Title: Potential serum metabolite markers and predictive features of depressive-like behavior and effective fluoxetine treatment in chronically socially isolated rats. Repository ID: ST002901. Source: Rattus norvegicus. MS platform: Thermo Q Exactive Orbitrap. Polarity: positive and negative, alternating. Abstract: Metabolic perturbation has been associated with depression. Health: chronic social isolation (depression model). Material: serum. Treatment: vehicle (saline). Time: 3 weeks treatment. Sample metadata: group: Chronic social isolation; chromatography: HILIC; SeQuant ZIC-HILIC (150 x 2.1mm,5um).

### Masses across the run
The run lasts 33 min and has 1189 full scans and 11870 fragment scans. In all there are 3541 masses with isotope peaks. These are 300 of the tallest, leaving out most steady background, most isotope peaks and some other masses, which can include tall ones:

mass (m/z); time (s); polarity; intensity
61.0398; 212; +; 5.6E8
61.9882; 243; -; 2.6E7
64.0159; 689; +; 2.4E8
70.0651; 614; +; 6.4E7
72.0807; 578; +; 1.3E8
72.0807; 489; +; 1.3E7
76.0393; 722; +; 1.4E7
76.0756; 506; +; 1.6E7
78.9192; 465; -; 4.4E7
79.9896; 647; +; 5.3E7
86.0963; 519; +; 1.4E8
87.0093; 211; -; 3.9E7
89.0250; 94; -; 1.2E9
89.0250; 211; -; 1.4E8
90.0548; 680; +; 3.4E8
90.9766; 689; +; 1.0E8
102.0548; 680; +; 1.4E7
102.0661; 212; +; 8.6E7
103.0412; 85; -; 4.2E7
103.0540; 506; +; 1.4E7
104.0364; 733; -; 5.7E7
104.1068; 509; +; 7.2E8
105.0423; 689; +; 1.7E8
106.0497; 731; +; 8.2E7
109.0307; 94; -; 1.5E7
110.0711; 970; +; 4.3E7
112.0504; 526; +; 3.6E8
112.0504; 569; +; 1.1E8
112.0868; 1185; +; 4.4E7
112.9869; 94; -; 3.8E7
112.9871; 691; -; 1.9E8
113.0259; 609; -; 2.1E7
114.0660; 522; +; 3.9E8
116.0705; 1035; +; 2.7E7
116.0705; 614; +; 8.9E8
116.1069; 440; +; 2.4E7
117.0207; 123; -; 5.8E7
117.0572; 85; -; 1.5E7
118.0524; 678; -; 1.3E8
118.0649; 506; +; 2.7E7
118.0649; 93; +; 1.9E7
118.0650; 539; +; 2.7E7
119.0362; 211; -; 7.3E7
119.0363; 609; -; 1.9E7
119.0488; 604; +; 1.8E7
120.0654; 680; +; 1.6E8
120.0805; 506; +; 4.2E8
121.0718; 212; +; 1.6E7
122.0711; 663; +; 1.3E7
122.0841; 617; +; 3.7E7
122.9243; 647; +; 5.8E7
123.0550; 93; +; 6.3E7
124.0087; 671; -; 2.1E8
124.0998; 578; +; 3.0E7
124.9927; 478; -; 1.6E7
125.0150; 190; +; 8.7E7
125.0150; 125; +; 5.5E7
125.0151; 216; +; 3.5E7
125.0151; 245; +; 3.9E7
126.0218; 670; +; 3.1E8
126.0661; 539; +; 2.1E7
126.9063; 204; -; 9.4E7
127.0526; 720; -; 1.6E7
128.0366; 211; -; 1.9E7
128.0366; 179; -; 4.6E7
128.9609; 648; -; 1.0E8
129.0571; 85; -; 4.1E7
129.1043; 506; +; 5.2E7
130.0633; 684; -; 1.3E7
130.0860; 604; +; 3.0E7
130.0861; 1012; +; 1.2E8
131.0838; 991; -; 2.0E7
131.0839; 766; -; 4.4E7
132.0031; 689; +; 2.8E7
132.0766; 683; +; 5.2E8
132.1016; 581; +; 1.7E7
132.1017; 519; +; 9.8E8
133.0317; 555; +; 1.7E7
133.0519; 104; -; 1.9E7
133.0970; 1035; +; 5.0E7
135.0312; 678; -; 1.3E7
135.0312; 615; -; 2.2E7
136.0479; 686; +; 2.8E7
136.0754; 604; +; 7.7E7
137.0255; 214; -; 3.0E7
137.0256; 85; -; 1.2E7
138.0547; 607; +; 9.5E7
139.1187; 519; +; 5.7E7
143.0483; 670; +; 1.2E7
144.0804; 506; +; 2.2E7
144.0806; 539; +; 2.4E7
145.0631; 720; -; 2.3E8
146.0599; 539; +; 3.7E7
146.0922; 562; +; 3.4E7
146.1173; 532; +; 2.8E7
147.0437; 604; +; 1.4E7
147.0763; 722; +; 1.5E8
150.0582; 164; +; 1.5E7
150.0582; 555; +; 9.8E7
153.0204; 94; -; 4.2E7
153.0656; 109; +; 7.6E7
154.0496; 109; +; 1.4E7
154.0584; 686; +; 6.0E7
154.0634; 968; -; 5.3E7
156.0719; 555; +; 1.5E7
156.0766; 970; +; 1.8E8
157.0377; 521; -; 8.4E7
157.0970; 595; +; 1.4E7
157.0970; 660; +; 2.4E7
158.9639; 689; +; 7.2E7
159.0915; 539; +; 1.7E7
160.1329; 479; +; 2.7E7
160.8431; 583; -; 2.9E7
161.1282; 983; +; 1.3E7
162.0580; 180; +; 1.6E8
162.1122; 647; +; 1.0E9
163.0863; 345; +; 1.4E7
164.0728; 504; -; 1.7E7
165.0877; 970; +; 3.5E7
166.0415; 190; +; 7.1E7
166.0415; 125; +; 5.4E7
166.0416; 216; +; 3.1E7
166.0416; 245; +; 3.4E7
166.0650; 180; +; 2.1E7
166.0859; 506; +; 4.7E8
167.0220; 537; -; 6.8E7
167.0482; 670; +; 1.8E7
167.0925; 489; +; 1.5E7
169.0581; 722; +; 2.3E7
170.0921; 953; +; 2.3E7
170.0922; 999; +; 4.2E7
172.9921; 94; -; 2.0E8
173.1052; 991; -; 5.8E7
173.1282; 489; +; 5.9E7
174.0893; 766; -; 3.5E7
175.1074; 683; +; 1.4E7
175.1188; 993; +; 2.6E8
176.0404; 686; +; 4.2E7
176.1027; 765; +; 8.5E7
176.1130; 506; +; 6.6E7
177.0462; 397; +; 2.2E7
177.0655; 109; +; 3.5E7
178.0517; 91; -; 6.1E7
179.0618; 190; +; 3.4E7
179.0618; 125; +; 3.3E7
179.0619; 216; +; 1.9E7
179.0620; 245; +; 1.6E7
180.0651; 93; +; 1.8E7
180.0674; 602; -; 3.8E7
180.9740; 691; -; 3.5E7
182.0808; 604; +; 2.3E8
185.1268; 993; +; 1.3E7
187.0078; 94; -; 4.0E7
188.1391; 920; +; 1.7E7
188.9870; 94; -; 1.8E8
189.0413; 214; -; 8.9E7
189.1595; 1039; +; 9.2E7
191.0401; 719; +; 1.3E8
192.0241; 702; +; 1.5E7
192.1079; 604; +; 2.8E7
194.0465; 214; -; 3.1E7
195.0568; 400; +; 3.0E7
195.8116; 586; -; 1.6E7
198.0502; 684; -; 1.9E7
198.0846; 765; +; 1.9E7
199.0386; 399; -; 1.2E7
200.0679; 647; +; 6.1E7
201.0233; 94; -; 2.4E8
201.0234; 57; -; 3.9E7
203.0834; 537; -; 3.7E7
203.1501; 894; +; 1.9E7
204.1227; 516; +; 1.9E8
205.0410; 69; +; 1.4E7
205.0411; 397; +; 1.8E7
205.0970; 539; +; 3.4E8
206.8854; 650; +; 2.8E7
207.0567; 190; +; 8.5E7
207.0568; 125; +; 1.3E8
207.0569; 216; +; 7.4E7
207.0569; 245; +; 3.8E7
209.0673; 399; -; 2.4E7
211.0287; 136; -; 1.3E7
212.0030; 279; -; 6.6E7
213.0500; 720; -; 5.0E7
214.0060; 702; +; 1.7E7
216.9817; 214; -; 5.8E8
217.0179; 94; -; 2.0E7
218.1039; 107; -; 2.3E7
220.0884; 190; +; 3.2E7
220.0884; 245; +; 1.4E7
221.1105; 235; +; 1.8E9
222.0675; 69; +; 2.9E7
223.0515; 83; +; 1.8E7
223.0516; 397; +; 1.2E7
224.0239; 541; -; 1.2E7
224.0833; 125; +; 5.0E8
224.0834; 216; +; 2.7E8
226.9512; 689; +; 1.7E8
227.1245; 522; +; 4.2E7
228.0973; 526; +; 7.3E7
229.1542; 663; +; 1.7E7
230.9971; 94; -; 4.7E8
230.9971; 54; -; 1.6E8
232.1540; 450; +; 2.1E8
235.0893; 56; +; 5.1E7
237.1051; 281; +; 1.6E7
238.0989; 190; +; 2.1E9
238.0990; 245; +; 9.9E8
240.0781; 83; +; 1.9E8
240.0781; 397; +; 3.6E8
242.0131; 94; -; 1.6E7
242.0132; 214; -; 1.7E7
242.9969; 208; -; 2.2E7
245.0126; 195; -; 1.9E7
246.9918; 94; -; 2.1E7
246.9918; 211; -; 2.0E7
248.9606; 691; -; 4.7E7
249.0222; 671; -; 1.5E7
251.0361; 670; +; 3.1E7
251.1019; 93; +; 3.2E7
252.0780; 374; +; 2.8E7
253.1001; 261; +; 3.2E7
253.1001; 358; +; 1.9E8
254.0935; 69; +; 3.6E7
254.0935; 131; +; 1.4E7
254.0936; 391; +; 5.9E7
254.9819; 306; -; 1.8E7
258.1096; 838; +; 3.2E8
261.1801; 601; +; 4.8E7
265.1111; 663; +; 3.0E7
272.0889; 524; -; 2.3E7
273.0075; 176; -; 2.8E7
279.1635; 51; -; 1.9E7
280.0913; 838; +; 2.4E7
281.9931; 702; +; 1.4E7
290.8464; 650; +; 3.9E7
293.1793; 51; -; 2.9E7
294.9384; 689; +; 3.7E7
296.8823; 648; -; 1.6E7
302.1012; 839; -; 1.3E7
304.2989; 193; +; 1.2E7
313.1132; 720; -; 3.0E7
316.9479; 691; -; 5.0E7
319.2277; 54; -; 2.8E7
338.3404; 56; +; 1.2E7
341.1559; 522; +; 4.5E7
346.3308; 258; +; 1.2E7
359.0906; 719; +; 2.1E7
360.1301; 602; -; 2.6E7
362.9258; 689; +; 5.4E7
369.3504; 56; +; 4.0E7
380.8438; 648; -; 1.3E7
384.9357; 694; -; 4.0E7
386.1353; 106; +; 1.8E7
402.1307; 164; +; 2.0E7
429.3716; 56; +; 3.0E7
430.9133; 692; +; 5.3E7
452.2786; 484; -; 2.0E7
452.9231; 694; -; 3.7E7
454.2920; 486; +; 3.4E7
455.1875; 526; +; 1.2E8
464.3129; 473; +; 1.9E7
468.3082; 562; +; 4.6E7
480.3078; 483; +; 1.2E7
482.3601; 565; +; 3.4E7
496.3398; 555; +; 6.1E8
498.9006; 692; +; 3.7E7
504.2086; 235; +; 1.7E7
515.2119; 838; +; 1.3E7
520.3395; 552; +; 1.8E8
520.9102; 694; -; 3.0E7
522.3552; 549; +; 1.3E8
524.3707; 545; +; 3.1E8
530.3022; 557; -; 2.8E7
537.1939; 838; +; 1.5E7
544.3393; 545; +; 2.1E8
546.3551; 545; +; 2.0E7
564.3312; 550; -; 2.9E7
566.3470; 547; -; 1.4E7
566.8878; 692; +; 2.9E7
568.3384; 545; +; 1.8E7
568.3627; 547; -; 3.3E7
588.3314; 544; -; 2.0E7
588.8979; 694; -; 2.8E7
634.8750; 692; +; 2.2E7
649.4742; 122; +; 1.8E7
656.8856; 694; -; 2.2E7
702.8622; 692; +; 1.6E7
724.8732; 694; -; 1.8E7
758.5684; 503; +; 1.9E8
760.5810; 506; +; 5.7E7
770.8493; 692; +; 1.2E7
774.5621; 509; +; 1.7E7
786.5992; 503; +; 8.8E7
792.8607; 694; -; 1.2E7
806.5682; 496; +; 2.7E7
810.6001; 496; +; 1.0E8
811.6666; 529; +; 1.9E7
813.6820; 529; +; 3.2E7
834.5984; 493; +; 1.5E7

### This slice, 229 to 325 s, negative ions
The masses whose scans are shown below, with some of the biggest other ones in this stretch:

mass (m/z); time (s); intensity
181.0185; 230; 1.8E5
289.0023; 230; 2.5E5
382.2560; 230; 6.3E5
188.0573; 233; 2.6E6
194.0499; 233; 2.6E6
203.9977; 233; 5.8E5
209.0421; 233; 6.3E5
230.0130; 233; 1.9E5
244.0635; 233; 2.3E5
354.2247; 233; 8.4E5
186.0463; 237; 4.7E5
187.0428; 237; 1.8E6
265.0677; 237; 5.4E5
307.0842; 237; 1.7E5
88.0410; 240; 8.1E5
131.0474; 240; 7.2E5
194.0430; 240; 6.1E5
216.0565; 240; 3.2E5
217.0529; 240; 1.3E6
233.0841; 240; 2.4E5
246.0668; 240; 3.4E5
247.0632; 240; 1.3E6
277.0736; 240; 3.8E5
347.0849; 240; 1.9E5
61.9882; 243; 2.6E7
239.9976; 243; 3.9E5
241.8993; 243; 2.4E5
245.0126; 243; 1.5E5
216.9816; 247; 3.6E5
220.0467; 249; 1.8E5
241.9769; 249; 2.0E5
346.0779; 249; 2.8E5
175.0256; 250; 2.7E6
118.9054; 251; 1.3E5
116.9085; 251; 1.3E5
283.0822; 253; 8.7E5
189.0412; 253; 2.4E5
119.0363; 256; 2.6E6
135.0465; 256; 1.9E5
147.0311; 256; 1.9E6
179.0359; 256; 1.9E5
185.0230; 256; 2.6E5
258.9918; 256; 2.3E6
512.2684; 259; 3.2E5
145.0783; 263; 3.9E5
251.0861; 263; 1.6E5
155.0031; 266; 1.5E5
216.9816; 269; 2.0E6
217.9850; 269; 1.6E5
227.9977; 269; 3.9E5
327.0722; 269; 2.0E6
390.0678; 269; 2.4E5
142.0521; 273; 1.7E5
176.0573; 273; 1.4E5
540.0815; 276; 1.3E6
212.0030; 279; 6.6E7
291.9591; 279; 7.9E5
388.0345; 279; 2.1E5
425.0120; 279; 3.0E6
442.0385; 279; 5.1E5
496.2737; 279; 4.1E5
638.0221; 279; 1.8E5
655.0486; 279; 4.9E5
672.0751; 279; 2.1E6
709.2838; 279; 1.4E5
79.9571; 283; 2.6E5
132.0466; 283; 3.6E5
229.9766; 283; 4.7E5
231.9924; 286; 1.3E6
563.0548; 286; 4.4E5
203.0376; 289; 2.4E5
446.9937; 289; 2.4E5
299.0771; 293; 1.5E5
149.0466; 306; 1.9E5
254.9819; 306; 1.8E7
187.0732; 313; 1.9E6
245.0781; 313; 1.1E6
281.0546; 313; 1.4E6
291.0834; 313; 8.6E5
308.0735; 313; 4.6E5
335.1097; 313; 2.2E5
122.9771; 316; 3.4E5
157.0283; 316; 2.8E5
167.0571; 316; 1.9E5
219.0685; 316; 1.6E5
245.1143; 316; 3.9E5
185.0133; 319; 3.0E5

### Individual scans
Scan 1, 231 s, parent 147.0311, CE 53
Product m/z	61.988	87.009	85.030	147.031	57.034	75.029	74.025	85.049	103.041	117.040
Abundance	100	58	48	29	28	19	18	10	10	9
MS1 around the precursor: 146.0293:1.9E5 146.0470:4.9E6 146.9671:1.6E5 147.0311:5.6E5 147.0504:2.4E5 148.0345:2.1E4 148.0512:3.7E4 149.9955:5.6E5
Mass differences fit C2H4O2 to 87.009.

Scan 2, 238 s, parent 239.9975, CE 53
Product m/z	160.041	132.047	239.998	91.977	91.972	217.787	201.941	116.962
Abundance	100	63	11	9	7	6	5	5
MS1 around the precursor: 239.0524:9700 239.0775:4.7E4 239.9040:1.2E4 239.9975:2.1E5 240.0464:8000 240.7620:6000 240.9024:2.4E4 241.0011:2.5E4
Best ion formula, uncertain: C9H6NO5S-.
Peak formulas, by exact mass:
- 239.998 C9H6NO5S- precursor
- 160.041 C9H6NO2- loss of SO3
- 132.047 C8H6NO-

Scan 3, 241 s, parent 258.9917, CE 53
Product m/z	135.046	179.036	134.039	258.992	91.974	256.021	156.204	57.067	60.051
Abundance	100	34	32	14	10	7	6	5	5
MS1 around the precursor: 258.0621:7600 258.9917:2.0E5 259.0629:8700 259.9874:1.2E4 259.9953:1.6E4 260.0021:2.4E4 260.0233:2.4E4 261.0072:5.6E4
Best ion formula, uncertain: C9H7O7S-. The call may need more than this one scan.
Peak formulas, by exact mass:
- 258.992 C9H7O7S- precursor
- 179.036 C9H7O4- loss of SO3
- 135.046 C8H7O2-
Ranked candidates for C9H8O7S [M-H]-:
- 8% caffeic acid 3-sulfate, O=C(O)C=Cc1ccc(O)c(OS(=O)(=O)O)c1
- 7% Caffeic acid 4-O-sulfate, O=C(O)C=Cc1ccc(OS(=O)(=O)O)c(O)c1
- 85% none of these

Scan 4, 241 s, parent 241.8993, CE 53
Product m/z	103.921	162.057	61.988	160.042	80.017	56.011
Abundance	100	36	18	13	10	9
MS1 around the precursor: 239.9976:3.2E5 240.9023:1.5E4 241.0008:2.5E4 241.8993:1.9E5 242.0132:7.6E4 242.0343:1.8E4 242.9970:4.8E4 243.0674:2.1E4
Reads as inorganic or metal-containing ion. This scan alone may not settle the call.

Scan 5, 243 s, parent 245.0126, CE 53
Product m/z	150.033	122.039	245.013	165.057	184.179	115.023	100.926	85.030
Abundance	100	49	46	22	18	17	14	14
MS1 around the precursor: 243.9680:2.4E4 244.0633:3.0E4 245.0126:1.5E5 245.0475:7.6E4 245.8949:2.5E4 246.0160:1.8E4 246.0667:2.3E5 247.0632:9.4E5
Likely formula C9H10O6S ([M-H]-, ion C9H9O6S-).
Peak formulas, by exact mass:
- 245.013 C9H9O6S- precursor
- 165.057 C9H9O3- loss of SO3
- 150.033 C8H6O3-•
- 115.023 C5H7OS-
- 85.030 C4H5O2-
Ranked candidates for C9H10O6S [M-H]-:
- 13% COc1cc(C(C)=O)ccc1OS(=O)(=O)O (in silico)
- 5% Paeonol sulfate, COc1ccc(C(C)=O)c(OS(=O)(=O)O)c1
- 82% none of these

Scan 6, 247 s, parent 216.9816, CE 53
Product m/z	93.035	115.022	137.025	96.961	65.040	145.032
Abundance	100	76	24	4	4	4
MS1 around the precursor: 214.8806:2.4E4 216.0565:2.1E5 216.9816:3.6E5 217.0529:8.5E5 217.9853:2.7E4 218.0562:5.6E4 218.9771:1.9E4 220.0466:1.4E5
Best ion formula, uncertain: C7H5O6S-. Class: Organic sulfuric acids and derivatives. The spectrum may be mixed.
Peak formulas, by exact mass:
- 137.025 C7H5O3- loss of SO3
- 96.961 HO4S-
- 93.035 C6H5O-
- 65.040 C5H5-

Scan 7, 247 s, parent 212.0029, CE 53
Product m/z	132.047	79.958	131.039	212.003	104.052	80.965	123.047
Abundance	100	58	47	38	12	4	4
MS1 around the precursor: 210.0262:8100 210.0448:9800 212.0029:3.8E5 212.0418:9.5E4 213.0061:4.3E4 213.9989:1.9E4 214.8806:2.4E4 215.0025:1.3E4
Best ion formula, uncertain: C8H6NO4S-. This scan alone may not settle the call.
Peak formulas, by exact mass:
- 212.003 C8H6NO4S- precursor
- 132.047 C8H6NO- loss of SO3
- 131.039 C8H5NO-•
- 104.052 C7H6N-
- 80.965 HO3S-

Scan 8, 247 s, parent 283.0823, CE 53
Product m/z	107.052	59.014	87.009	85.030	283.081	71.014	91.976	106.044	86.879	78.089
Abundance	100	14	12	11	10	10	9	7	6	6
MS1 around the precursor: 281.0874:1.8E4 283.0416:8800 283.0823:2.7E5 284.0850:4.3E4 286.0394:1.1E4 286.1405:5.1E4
Likely formula C13H16O7 ([M-H]-, ion C13H15O7-).
Peak formulas, by exact mass:
- 283.081 C13H15O7- precursor
- 107.052 C7H7O-
- 87.009 C3H3O3-
- 85.030 C4H5O2-
- 71.014 C3H3O2-
- 59.014 C2H3O2-

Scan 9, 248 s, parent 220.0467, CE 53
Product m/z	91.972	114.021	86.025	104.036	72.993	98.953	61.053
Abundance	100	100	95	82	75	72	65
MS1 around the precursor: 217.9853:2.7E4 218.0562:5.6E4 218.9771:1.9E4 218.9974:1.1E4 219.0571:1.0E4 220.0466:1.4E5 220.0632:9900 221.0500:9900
Best ion formula, uncertain: C7H10NO7-. This scan alone may not settle the call.
Peak formulas, by exact mass:
- 114.021 C4H4NO3-
- 104.036 C3H6NO3-
- 86.025 C3H4NO2-
- 72.993 C2HO3-

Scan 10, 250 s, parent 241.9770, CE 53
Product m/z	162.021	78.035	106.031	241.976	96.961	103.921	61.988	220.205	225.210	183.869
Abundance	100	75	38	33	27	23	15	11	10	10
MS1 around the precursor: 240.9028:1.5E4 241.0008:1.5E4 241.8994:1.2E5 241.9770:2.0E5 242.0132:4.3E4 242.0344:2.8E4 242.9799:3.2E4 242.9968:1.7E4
Best ion formula, uncertain: C8H4NO6S-. The spectrum may be mixed.
Peak formulas, by exact mass:
- 241.976 C8H4NO6S- precursor
- 106.031 C6H4NO-
- 78.035 C5H4N-

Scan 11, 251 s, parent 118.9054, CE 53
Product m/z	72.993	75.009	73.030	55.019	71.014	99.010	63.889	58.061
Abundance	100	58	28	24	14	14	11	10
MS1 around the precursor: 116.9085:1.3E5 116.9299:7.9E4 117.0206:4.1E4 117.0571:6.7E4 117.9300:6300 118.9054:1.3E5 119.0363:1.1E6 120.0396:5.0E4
Unknown. The spectrum may be mixed.

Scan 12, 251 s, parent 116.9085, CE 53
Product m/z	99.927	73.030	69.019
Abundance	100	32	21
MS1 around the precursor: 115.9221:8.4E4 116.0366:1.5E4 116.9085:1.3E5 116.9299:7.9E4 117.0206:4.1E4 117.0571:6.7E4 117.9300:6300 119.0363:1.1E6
Reads as inorganic or metal-containing ion. This scan alone may not settle the call. The spectrum may be mixed.

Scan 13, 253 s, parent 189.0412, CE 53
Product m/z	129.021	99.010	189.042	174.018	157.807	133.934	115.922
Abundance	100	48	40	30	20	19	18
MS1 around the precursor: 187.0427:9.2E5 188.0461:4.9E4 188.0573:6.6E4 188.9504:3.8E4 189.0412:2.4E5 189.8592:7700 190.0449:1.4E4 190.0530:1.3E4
Mass differences fit C2H4O2 to 129.021.

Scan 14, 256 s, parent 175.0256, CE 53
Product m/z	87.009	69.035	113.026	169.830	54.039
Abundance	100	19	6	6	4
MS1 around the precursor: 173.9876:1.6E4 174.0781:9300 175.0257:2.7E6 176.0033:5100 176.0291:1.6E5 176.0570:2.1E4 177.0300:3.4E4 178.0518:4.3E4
Best ion formula, uncertain: C6H7O6-.
Peak formulas, by exact mass:
- 87.009 C3H3O3- loss of C3H4O3
- 69.035 C4H5O-

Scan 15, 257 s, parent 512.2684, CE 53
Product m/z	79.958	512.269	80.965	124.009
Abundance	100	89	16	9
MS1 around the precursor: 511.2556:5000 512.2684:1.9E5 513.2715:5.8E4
Likely formula C26H43NO7S ([M-H]-, ion C26H42NO7S-). Class: Steroids and steroid derivatives.
Peak formulas, by exact mass:
- 512.269 C26H42NO7S- precursor
- 80.965 HO3S-
Ranked candidates for C26H43NO7S [M-H]-:
- 9% CC(C=CC(=O)NCCS(=O)(=O)O)C1CCC2C3C(O)C(O)C4CC(O)CCC4(C)C3CCC12C
- 4% CC(CCC(=O)NCCS(=O)(=O)O)C1CCC2C3C(O)C=C4CC(O)CCC4(C)C3CC(O)C12C (in silico)
- 87% none of these

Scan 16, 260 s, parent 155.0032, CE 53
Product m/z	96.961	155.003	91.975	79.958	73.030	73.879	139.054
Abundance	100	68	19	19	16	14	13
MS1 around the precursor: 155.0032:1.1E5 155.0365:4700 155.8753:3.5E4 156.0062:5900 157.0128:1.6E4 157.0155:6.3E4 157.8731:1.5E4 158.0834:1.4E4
Reads as inorganic or metal-containing ion.

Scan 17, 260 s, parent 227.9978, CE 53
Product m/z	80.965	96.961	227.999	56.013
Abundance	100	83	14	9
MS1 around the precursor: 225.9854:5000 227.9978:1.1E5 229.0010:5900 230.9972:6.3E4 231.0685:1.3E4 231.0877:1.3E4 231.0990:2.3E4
Likely formula C8H7NO5S ([M-H]-, ion C8H6NO5S-). This scan alone may not settle the call.
Peak formulas, by exact mass:
- 227.999 C8H6NO5S- precursor
- 96.961 HO4S-
- 80.965 HO3S-
Ranked candidates for C8H7NO5S [M-H]-:
- 49% 3-hydroxyindolin-2-one sulfate, O=S(=O)(O)OC1C(O)=Nc2ccccc21
- 3% 1H-indol-3-yloxy hydrogen sulfate, O=S(=O)(O)OOc1c[nH]c2ccccc12
- 48% none of these

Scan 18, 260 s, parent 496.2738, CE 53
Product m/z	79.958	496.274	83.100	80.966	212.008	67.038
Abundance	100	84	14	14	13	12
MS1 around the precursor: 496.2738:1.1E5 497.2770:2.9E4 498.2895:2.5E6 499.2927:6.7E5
Best ion formula, uncertain: C26H42NO6S-.
Peak formulas, by exact mass:
- 496.274 C26H42NO6S- precursor
- 80.966 HO3S-

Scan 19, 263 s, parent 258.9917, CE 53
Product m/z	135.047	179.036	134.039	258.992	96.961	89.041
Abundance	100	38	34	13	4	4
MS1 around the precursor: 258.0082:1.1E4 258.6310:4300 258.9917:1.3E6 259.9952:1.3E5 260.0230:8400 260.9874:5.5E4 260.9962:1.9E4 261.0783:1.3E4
Best ion formula, uncertain: C9H7O7S-. The call may need more than this one scan.
Peak formulas, by exact mass:
- 258.992 C9H7O7S- precursor
- 179.036 C9H7O4- loss of SO3
- 135.047 C8H7O2-
- 134.039 C8H6O2-•
- 96.961 HO4S-
- 89.041 C7H5-
Ranked candidates for C9H8O7S [M-H]-:
- 8% caffeic acid 3-sulfate, O=C(O)C=Cc1ccc(O)c(OS(=O)(=O)O)c1
- 7% Caffeic acid 4-O-sulfate, O=C(O)C=Cc1ccc(OS(=O)(=O)O)c(O)c1
- 85% none of these

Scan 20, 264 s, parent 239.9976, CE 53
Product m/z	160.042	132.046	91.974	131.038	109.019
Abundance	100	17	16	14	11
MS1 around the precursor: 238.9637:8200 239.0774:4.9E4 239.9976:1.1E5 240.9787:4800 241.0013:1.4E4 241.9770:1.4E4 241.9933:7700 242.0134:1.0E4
Best ion formula, uncertain: C9H6NO5S-.
Peak formulas, by exact mass:
- 160.042 C9H6NO2- loss of SO3
- 132.046 C8H6NO-
- 131.038 C8H5NO-•

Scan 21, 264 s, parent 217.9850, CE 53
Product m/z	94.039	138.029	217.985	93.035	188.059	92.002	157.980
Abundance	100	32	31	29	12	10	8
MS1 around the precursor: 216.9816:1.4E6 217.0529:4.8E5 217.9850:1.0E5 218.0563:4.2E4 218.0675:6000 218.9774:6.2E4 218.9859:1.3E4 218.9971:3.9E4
Best ion formula, uncertain: C7H5O6S-. What was isolated is the M+1 isotope of that ion.

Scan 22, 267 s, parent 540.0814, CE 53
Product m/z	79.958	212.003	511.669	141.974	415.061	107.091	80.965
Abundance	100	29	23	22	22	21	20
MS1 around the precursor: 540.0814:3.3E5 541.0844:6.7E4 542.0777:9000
Reads as inorganic or metal-containing ion. This scan alone may not settle the call.

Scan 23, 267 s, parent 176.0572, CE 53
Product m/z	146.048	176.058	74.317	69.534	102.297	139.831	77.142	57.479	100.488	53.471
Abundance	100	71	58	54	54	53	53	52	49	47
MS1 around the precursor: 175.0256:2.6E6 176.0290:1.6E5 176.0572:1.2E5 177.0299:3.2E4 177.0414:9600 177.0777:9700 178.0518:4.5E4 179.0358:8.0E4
Best ion formula, uncertain: C7H6N5O-. This scan alone may not settle the call. Much of the strong signal is not assigned to this ion. The spectrum may be mixed.

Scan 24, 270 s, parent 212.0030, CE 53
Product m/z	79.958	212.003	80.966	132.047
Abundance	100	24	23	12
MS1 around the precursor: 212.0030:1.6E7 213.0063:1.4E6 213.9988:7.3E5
Reads as inorganic or metal-containing ion.

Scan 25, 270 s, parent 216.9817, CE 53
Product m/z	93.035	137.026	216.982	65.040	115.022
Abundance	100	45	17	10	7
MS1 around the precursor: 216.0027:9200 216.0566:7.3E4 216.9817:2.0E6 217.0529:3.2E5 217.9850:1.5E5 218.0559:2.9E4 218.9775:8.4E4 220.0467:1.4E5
Best ion formula, uncertain: C7H5O6S-. Class: Organic sulfuric acids and derivatives.
Peak formulas, by exact mass:
- 216.982 C7H5O6S- precursor
- 137.026 C7H5O3- loss of SO3
- 93.035 C6H5O-
- 65.040 C5H5-
Ranked candidates for C7H6O6S [M-H]-:
- 11% 4-Hydroxybenzoic acid sulfate, O=C(O)c1ccc(OS(=O)(=O)O)cc1
- 10% 3-Hydroxybenzoic acid sulfate, O=C(O)c1cccc(OS(=O)(=O)O)c1
- 79% none of these

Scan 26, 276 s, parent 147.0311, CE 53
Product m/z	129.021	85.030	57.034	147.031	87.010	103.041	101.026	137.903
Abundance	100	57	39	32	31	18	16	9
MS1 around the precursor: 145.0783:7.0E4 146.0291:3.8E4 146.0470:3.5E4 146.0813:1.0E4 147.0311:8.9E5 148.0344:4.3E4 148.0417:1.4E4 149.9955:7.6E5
Ion formula C5H7O5-; adduct and structure open.
Peak formulas, by exact mass:
- 147.031 C5H7O5- precursor
- 129.021 C5H5O4- loss of H2O
- 103.041 C4H7O3- loss of CO2
- 87.010 C3H3O3- loss of C2H4O2
- 85.030 C4H5O2- loss of CH2O3
- 57.034 C3H5O- loss of C2H2O4

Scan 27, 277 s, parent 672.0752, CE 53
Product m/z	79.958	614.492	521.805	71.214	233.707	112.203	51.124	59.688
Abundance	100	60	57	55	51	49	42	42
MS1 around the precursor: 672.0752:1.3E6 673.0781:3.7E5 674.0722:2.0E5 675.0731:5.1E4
Reads as inorganic or metal-containing ion. This scan alone may not settle the call.

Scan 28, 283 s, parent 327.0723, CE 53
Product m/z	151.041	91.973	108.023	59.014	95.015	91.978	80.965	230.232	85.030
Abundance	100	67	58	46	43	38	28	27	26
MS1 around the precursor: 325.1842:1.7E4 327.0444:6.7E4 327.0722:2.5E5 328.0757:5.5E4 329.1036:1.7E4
Best ion formula, uncertain: C14H15O9-.
Peak formulas, by exact mass:
- 151.041 C8H7O3-
- 108.023 C6H4O2-•
- 95.015 C5H3O2-
- 85.030 C4H5O2-
- 59.014 C2H3O2-

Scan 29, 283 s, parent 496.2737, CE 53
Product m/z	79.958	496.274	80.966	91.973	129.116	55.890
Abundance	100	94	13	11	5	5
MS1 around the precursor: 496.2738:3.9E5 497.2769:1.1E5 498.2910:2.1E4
Best ion formula, uncertain: C26H42NO6S-. This scan alone may not settle the call.
Peak formulas, by exact mass:
- 496.274 C26H42NO6S- precursor
- 80.966 HO3S-

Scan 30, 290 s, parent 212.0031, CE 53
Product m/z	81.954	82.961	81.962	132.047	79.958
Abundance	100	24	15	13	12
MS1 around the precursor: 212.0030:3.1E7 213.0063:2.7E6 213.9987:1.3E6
Reads as inorganic or metal-containing ion.

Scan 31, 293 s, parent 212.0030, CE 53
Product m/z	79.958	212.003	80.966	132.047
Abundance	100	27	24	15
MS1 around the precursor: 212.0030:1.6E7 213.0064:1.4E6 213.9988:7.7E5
Reads as inorganic or metal-containing ion.

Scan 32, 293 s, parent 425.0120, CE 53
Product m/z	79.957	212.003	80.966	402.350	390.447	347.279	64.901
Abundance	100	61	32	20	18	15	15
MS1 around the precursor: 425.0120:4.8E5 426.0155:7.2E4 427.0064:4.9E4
Best ion formula, uncertain: C16H13N2O8S2-.
Peak formulas, by exact mass:
- 212.003 C8H6NO4S-
- 80.966 HO3S-

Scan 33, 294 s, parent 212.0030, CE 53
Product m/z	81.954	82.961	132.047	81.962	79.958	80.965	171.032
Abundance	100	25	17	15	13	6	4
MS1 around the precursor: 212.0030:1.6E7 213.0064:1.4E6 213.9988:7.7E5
Reads as inorganic or metal-containing ion.

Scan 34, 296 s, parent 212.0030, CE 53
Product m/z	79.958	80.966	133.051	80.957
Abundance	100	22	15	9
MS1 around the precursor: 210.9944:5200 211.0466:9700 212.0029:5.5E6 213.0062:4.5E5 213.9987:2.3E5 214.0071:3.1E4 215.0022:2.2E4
Reads as inorganic or metal-containing ion.

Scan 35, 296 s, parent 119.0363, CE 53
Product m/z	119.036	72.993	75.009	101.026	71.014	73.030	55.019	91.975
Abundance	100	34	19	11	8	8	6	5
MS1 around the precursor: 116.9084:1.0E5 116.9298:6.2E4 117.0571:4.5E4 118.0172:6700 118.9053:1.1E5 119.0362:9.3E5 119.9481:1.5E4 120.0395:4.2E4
Mass differences fit H2O to 101.026.

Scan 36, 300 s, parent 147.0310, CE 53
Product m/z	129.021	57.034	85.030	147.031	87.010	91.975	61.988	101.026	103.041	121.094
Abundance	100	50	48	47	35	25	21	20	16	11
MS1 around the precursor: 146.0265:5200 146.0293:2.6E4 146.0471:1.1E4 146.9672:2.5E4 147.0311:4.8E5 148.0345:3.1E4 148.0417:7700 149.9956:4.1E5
Ion formula C5H7O5-; adduct and structure open.
Peak formulas, by exact mass:
- 147.031 C5H7O5- precursor
- 129.021 C5H5O4- loss of H2O
- 103.041 C4H7O3- loss of CO2
- 101.026 C4H5O3- loss of CH2O2
- 87.010 C3H3O3- loss of C2H4O2
- 85.030 C4H5O2- loss of CH2O3
- 57.034 C3H5O- loss of C2H2O4

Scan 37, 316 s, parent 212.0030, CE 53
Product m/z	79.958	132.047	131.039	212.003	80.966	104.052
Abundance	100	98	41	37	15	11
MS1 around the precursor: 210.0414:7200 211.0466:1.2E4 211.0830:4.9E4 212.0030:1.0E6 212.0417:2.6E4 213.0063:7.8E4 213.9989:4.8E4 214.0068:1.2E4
Ion formula C8H6NO4S-; adduct and structure open.
Peak formulas, by exact mass:
- 212.003 C8H6NO4S- precursor
- 132.047 C8H6NO- loss of SO3
- 131.039 C8H5NO-•
- 104.052 C7H6N-
- 80.966 HO3S-

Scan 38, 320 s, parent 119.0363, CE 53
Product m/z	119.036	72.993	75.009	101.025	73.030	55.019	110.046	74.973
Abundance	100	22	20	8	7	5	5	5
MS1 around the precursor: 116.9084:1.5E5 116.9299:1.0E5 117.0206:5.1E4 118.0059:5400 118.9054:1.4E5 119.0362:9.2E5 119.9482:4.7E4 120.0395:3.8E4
Mass differences fit H2O to 101.025.

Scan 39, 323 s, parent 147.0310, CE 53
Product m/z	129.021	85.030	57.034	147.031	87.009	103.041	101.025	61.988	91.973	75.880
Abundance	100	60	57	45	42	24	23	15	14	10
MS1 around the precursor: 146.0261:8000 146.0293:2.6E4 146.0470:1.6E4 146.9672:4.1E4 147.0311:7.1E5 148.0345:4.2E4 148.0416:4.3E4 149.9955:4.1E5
Ion formula C5H7O5-; adduct and structure open.
Peak formulas, by exact mass:
- 147.031 C5H7O5- precursor
- 103.041 C4H7O3- loss of CO2
- 101.025 C4H5O3- loss of CH2O2
- 87.009 C3H3O3- loss of C2H4O2
- 85.030 C4H5O2- loss of CH2O3
- 57.034 C3H5O- loss of C2H2O4

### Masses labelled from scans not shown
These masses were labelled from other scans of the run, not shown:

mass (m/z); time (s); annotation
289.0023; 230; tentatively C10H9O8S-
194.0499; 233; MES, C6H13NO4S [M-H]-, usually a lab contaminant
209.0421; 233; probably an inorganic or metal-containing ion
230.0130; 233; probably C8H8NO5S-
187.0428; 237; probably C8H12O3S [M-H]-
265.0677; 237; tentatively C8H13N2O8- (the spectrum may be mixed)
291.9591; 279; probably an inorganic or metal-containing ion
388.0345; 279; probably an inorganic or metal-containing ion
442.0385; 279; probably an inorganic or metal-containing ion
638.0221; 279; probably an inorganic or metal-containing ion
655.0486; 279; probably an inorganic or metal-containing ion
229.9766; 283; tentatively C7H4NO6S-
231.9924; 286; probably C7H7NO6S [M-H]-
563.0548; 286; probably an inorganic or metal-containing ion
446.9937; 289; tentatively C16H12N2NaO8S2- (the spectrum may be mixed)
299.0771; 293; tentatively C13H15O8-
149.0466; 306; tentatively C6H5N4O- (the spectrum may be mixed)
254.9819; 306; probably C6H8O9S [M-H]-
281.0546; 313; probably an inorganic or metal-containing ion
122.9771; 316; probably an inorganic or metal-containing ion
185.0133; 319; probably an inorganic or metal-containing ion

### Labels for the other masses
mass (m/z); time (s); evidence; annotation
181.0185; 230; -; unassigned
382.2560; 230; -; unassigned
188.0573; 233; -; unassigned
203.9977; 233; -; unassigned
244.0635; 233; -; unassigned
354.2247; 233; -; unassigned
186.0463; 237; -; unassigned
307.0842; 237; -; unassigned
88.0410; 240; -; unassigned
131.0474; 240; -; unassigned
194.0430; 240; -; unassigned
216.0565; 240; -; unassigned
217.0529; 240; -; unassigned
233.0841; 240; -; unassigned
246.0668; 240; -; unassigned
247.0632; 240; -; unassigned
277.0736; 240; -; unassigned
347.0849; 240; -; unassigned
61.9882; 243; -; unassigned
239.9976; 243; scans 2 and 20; tentatively C9H6NO5S-
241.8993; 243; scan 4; probably an inorganic or metal-containing ion
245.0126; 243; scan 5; probably C9H10O6S [M-H]-
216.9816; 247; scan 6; tentatively C7H5O6S- (the spectrum may be mixed)
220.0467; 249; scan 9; tentatively C7H10NO7-
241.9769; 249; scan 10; tentatively C8H4NO6S- (the spectrum may be mixed)
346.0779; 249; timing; probably [M+NO3]- of the molecule that gives 283.0822 (C13H16O7)
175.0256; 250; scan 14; tentatively C6H7O6-
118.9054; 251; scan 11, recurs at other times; unassigned (perhaps background, or a peak's tail)
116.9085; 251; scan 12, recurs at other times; probably an inorganic or metal-containing ion (perhaps background, or a peak's tail)
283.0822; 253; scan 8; probably C13H16O7 [M-H]-
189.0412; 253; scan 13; unassigned
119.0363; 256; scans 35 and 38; unassigned
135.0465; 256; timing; probably an in-source fragment of the molecule that gives 258.9918 (tentatively C9H7O7S-)
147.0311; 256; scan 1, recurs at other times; unassigned (perhaps background, or a peak's tail)
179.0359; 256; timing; probably an in-source fragment of the molecule that gives 258.9918 (tentatively C9H7O7S-)
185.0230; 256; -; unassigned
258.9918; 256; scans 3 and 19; tentatively C9H7O7S-
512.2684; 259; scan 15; probably C26H43NO7S [M-H]-
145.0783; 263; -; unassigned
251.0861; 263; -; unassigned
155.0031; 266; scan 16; probably an inorganic or metal-containing ion
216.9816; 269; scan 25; tentatively C7H5O6S-
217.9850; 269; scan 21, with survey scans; probably an isotope peak of 216.9816
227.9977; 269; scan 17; probably C8H7NO5S [M-H]-
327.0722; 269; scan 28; tentatively C14H15O9-
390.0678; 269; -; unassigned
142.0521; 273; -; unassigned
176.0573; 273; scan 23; tentatively C7H6N5O- (the spectrum may be mixed)
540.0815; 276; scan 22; probably an inorganic or metal-containing ion
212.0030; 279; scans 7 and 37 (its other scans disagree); tentatively C8H6NO4S-
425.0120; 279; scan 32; tentatively C16H13N2O8S2-
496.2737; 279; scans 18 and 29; tentatively C26H42NO6S-
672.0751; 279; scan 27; probably an inorganic or metal-containing ion
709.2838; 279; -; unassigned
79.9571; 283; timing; probably an in-source fragment of the molecule that gives 212.0030 (tentatively C8H6NO4S-)
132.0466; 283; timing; probably an in-source fragment of the molecule that gives 212.0030 (tentatively C8H6NO4S-)
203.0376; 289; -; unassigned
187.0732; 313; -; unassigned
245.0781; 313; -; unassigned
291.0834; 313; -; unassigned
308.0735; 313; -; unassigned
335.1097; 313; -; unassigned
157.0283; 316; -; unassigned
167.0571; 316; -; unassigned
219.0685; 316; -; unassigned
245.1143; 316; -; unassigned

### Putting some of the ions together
- At 253 s, 2 masses probably come from one molecule, C13H16O7: 283.0822 [M-H]- and 346.0779 [M+NO3]-.